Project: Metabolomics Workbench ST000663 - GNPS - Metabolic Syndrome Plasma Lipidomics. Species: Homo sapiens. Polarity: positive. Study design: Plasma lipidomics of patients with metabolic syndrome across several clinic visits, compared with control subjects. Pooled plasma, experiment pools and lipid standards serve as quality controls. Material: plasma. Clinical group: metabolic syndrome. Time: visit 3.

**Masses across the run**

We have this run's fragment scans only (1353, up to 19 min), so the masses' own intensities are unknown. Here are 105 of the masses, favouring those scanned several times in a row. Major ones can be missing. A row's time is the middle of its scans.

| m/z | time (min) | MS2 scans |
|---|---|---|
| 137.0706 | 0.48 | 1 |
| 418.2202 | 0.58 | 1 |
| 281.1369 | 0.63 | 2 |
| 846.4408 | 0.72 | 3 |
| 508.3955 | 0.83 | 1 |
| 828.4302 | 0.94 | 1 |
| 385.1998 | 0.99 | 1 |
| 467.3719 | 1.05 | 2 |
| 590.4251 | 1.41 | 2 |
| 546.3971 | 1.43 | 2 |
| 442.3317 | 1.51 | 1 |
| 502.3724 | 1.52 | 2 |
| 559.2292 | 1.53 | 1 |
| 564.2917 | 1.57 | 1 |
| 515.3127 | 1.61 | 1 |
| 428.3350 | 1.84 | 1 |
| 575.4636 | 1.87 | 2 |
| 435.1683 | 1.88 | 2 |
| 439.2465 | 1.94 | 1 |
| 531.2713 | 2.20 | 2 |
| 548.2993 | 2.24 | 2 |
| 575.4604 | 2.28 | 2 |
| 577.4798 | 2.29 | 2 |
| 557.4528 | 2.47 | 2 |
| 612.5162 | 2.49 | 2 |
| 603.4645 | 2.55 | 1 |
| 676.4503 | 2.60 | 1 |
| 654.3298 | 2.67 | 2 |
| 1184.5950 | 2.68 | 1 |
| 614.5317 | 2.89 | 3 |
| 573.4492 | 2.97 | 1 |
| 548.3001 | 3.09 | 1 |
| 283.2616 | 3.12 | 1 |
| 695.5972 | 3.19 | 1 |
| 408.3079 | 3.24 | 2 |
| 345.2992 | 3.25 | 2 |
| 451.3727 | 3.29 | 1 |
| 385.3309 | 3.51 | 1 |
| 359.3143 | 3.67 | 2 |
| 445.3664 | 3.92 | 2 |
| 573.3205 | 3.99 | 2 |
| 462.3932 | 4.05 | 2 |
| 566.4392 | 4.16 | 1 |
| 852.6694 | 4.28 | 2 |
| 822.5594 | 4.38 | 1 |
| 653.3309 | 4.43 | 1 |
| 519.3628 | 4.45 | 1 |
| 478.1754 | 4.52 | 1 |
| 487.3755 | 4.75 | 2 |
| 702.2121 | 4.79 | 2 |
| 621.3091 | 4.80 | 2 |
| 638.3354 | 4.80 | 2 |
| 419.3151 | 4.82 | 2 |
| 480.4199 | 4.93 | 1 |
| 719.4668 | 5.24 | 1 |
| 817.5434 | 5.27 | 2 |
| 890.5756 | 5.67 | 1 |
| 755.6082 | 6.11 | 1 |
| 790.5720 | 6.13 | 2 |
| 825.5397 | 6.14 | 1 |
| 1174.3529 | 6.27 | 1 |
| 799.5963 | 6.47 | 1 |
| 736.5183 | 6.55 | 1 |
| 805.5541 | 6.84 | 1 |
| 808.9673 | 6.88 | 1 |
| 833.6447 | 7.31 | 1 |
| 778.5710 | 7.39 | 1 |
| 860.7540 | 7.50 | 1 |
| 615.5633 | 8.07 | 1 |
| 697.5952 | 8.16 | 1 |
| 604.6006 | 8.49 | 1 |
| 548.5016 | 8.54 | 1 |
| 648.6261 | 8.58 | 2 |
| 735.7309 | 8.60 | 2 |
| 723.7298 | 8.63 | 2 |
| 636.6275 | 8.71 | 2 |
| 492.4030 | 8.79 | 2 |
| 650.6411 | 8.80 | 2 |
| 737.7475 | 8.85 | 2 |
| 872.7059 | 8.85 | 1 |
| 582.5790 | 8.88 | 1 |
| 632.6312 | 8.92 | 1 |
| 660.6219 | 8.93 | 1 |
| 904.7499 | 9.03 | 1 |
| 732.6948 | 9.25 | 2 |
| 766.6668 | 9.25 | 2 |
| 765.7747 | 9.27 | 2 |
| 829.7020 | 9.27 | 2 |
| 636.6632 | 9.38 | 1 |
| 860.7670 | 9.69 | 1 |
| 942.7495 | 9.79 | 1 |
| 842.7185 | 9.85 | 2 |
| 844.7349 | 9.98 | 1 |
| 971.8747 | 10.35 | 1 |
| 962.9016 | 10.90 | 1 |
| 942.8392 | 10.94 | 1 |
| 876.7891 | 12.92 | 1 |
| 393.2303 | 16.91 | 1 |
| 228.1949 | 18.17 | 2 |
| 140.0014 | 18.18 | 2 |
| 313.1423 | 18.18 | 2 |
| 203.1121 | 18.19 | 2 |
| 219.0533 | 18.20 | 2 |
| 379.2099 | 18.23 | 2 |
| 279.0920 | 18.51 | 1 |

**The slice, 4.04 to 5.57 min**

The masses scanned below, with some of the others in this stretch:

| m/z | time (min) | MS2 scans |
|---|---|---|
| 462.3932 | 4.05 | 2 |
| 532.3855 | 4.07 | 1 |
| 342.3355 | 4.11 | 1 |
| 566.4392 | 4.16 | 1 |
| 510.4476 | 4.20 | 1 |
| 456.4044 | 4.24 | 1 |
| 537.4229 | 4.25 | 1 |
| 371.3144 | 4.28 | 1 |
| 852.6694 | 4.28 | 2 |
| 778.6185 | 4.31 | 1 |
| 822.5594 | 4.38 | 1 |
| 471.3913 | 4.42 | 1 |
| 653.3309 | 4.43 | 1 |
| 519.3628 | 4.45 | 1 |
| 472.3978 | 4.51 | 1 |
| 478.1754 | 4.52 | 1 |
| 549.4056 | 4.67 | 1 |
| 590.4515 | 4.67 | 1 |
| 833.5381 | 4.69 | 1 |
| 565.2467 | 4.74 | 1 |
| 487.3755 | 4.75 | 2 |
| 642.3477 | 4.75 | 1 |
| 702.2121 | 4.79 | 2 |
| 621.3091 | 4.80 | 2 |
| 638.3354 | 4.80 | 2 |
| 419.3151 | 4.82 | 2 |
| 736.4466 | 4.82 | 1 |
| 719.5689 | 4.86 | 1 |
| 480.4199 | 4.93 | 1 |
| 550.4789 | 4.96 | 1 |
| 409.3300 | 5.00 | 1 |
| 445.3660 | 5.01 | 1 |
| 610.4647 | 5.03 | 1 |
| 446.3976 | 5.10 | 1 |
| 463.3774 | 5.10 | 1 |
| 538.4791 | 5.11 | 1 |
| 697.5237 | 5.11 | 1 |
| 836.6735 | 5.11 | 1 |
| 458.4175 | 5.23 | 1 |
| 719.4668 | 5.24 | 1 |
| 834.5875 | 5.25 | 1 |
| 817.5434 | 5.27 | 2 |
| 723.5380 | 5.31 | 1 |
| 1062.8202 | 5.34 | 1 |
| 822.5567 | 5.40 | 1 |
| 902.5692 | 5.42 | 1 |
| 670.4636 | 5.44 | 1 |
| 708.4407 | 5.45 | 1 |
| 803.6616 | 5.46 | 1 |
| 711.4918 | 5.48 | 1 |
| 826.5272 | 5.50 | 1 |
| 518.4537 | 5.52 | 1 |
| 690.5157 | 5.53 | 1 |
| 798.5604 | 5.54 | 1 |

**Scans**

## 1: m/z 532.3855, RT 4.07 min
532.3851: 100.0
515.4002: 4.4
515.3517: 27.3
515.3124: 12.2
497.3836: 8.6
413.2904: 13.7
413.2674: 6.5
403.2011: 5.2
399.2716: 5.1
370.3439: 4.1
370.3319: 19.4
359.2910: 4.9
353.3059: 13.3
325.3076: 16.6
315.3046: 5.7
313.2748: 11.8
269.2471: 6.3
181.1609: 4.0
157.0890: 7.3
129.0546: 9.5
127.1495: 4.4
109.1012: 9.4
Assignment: Low-mass fragments fit 109.1012 C8H13+.

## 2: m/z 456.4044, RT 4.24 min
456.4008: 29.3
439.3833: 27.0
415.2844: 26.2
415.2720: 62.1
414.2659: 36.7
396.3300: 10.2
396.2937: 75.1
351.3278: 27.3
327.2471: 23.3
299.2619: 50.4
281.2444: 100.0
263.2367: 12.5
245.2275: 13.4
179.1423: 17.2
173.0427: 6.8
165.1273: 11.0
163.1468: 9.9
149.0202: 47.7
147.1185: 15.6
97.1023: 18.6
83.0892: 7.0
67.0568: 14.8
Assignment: Best ion formula, uncertain: C27H54NO4+. This scan alone may not settle the call. Much of the strong signal is not assigned to this ion.

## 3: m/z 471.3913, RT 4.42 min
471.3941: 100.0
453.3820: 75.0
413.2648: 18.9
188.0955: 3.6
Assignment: Neutral losses: H2O to 453.3820. Candidate ion formulas, none certain: C30H51N2O2+, score 0.87. If right, neutral C30H50N2O2, [M+H]+.

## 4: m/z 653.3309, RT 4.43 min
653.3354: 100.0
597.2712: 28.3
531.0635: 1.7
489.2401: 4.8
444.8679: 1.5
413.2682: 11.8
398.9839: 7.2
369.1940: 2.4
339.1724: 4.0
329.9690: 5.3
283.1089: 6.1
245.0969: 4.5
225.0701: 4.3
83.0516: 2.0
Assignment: [M+Na]+ of C33H50N4O6S; best candidate, uncertain: Remikiren, CC(C)(C)S(=O)(=O)CC(Cc1ccccc1)C(=O)NC(Cc1cnc[nH]1)C(=O)NC(CC1CCCCC1)C(O)C(O)C1CC1.
Possible structures for C33H50N4O6S [M+Na]+ (probability):
Remikiren, CC(C)(C)S(=O)(=O)CC(Cc1ccccc1)C(=O)NC(Cc1cnc[nH]1)C(=O)NC(CC1CCCCC1)C(O)C(O)C1CC1, p=0.52
not listed, p=0.48
Peaks:
597.2712 C29H42N4NaO6S+ (C4H8 lost)
653.3354 precursor

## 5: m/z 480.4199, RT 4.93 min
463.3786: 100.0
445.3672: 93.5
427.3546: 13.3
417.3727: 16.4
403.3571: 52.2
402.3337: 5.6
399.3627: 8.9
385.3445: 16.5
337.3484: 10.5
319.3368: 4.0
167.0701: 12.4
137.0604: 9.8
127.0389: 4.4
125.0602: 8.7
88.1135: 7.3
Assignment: Low-mass fragments fit 137.0604 C8H9O2+, 125.0602 C7H9O2+.

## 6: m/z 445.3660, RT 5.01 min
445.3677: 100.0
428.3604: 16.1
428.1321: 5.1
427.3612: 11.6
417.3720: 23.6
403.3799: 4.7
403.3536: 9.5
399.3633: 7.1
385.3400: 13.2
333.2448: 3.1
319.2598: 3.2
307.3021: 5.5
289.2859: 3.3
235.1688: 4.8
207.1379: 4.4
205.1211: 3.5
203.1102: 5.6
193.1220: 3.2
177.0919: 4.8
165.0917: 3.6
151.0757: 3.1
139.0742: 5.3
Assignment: Composition C29H49O3+; not identified further. This scan alone may not settle the call.

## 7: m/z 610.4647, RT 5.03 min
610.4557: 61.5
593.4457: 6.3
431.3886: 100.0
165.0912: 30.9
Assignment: Candidate ion formulas, none certain: C35H64NO7+, score 0.30.

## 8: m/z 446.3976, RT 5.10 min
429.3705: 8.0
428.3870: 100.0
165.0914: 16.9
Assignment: Best ion formula, uncertain: C29H52NO2+.
Peaks:
165.0914 C10H13O2+
428.3870 C29H50NO+ (H2O lost)
429.3705 C29H49O2+ (NH3 lost)

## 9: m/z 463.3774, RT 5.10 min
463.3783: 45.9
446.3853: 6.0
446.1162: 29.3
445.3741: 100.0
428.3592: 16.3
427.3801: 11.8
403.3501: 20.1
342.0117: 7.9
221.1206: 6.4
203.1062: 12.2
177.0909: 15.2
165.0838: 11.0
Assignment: Composition C29H51O4+; not identified further. This scan alone may not settle the call. Much of the strong signal is not assigned to this ion.

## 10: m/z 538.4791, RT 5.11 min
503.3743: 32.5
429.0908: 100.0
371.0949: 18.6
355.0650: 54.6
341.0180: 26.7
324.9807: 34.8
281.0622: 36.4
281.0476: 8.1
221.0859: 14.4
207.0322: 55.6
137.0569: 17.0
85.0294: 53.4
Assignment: Likely siloxane background ion. This scan alone may not settle the call.

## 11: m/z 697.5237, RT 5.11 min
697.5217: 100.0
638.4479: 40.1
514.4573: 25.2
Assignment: Composition C37H75N2NaO6P+; not identified further.

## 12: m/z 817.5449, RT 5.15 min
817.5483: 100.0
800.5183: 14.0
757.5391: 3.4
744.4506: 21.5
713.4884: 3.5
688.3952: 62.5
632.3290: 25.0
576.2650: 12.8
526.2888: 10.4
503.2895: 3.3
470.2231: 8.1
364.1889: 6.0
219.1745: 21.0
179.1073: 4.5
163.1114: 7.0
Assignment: Best ion formula, uncertain: C48H73N4O7+. This scan alone may not settle the call.
Peaks:
163.1114 C11H15O+
179.1073 C11H15O2+
219.1745 C15H23O+
470.2231 C29H30N2O4+•
526.2888 C29H40N3O6+
688.3952 C40H54N3O7+
800.5183 C48H70N3O7+ (NH3 lost)
817.5483 precursor

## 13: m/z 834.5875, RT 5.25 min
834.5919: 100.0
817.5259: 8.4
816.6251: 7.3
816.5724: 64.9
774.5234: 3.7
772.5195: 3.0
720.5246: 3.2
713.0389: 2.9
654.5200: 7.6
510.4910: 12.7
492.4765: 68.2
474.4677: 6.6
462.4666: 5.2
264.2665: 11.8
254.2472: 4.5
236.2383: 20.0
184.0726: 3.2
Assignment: A weak lead: Hex2Cer 32:1;O2, C44H83NO13, [M+H]+.
Peaks:
236.2383 C16H30N+
254.2472 C16H32NO+
462.4666 C31H60NO+
474.4677 C32H60NO+
492.4765 C32H62NO2+
510.4910 C32H64NO3+
654.5200 C42H70O5+•
720.5246 C38H74NO11+
772.5195 C41H74NO12+
834.5919 precursor

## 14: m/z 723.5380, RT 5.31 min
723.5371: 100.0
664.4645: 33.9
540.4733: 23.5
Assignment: A weak lead: SM 34:2;O2, C39H77N2O6P, [M+Na]+.
Peaks:
540.4733 C34H63NNaO2+
664.4645 C36H68NNaO6P+ (C3H9N lost)
723.5371 precursor

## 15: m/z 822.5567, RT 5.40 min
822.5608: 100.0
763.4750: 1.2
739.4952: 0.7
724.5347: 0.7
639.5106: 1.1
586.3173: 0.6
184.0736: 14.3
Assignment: A weak lead: PC 38:6;O, C46H80NO9P, [M+H]+.
Peaks:
184.0736 C5H15NO4P+
586.3173 C29H49NO9P+
822.5608 precursor

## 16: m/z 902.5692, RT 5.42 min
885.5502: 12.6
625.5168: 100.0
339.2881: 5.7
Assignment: Level 3: PI 38:5 | C47H81O13P | [M+NH4]+. Only the total of carbons and double bonds is known.
Peaks:
339.2881 C21H39O3+
885.5502 C47H82O13P+ (NH3 lost)

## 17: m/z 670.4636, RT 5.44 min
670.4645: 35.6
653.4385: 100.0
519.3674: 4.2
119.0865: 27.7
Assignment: C40H64NO7+; most likely C40H60O7 as [M+NH4]+. No structure assigned.
Peaks:
119.0865 C9H11+
519.3674 C31H51O6+
653.4385 C40H61O7+ (NH3 lost)
670.4645 precursor

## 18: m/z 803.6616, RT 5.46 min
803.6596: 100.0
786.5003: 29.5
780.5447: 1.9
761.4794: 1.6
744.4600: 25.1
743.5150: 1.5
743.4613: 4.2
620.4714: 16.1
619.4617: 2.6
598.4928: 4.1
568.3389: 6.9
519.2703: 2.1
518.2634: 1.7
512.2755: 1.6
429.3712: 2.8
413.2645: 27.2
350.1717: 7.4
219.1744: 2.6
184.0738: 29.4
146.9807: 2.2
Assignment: Best ion formula, uncertain: C45H92N2O7P+.

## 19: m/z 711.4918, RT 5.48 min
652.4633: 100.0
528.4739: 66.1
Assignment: Best ion formula, uncertain: C42H67N2O7+. This ion alone may not settle the call.

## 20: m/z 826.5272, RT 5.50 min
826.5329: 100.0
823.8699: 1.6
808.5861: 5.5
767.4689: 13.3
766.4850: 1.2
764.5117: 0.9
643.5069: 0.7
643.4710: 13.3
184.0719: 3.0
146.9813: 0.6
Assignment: Best ion formula, uncertain: C46H78NNaO8P+. This scan alone may not settle the call.

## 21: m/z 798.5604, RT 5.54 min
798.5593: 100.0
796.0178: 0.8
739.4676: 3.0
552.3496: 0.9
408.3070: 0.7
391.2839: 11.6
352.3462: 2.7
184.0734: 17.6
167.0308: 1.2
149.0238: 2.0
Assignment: Likely the lipid PC 36:4;O (C44H80NO9P, [M+H]+).
Peaks:
149.0238 C8H5O3+
184.0734 C5H15NO4P+
391.2839 C24H39O4+
798.5593 precursor

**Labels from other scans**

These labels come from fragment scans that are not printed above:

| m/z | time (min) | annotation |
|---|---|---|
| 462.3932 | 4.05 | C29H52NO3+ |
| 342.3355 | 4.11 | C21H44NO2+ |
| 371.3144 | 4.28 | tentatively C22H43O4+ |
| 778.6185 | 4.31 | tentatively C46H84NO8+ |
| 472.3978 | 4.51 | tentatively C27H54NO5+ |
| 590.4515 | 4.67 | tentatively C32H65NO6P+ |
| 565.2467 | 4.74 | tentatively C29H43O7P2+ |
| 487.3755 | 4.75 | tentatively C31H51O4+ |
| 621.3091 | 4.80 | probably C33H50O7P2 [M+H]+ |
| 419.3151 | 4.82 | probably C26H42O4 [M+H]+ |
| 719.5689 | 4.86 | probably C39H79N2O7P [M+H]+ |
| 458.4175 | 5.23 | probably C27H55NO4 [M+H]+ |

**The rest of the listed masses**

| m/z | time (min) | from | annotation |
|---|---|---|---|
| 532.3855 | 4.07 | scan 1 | unknown |
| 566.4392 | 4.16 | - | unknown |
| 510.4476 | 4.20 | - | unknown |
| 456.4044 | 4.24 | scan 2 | tentatively C27H54NO4+ (the spectrum may be mixed) |
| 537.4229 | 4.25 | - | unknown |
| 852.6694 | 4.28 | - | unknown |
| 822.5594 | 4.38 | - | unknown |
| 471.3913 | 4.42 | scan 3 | unknown |
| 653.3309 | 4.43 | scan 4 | tentatively Remikiren, C33H50N4O6S [M+Na]+ |
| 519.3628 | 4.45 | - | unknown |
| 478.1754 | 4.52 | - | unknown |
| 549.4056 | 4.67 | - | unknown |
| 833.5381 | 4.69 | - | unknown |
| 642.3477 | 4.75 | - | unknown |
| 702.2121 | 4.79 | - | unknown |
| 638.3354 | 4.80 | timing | probably [M+NH4]+ of the molecule that gives 621.3091 (C33H50O7P2) |
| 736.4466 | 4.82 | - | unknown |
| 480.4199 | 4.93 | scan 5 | unknown |
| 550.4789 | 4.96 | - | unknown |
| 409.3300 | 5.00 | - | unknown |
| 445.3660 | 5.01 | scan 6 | probably C29H49O3+ |
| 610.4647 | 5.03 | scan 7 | unknown |
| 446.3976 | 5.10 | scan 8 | tentatively C29H52NO2+ |
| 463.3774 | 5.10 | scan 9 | probably C29H51O4+ (the spectrum may be mixed) |
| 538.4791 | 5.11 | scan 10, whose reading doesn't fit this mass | unknown |
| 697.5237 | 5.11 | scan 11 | probably C37H75N2NaO6P+ |
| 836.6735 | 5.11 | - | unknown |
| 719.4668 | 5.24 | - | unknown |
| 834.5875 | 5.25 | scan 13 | tentatively Hex2Cer 32:1;O2, C44H83NO13 [M+H]+ |
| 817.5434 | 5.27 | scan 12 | tentatively C48H73N4O7+ |
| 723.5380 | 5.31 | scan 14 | tentatively SM 34:2;O2, C39H77N2O6P [M+Na]+ |
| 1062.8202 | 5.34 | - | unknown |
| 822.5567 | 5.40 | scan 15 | tentatively PC 38:6;O, C46H80NO9P [M+H]+ |
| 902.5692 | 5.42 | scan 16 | PI 38:5, C47H81O13P [M+NH4]+ |
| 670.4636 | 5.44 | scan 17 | probably C40H60O7 [M+NH4]+ |
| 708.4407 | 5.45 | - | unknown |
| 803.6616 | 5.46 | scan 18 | tentatively C45H92N2O7P+ |
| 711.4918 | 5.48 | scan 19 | tentatively C42H67N2O7+ |
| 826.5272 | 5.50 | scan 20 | tentatively C46H78NNaO8P+ |
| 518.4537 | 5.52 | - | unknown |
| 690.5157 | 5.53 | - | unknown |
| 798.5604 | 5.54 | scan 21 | likely PC 36:4;O, C44H80NO9P [M+H]+ |

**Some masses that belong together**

- At 4.80 min, 2 masses probably come from one molecule, C33H50O7P2: 621.3091 [M+H]+ and 638.3354 [M+NH4]+.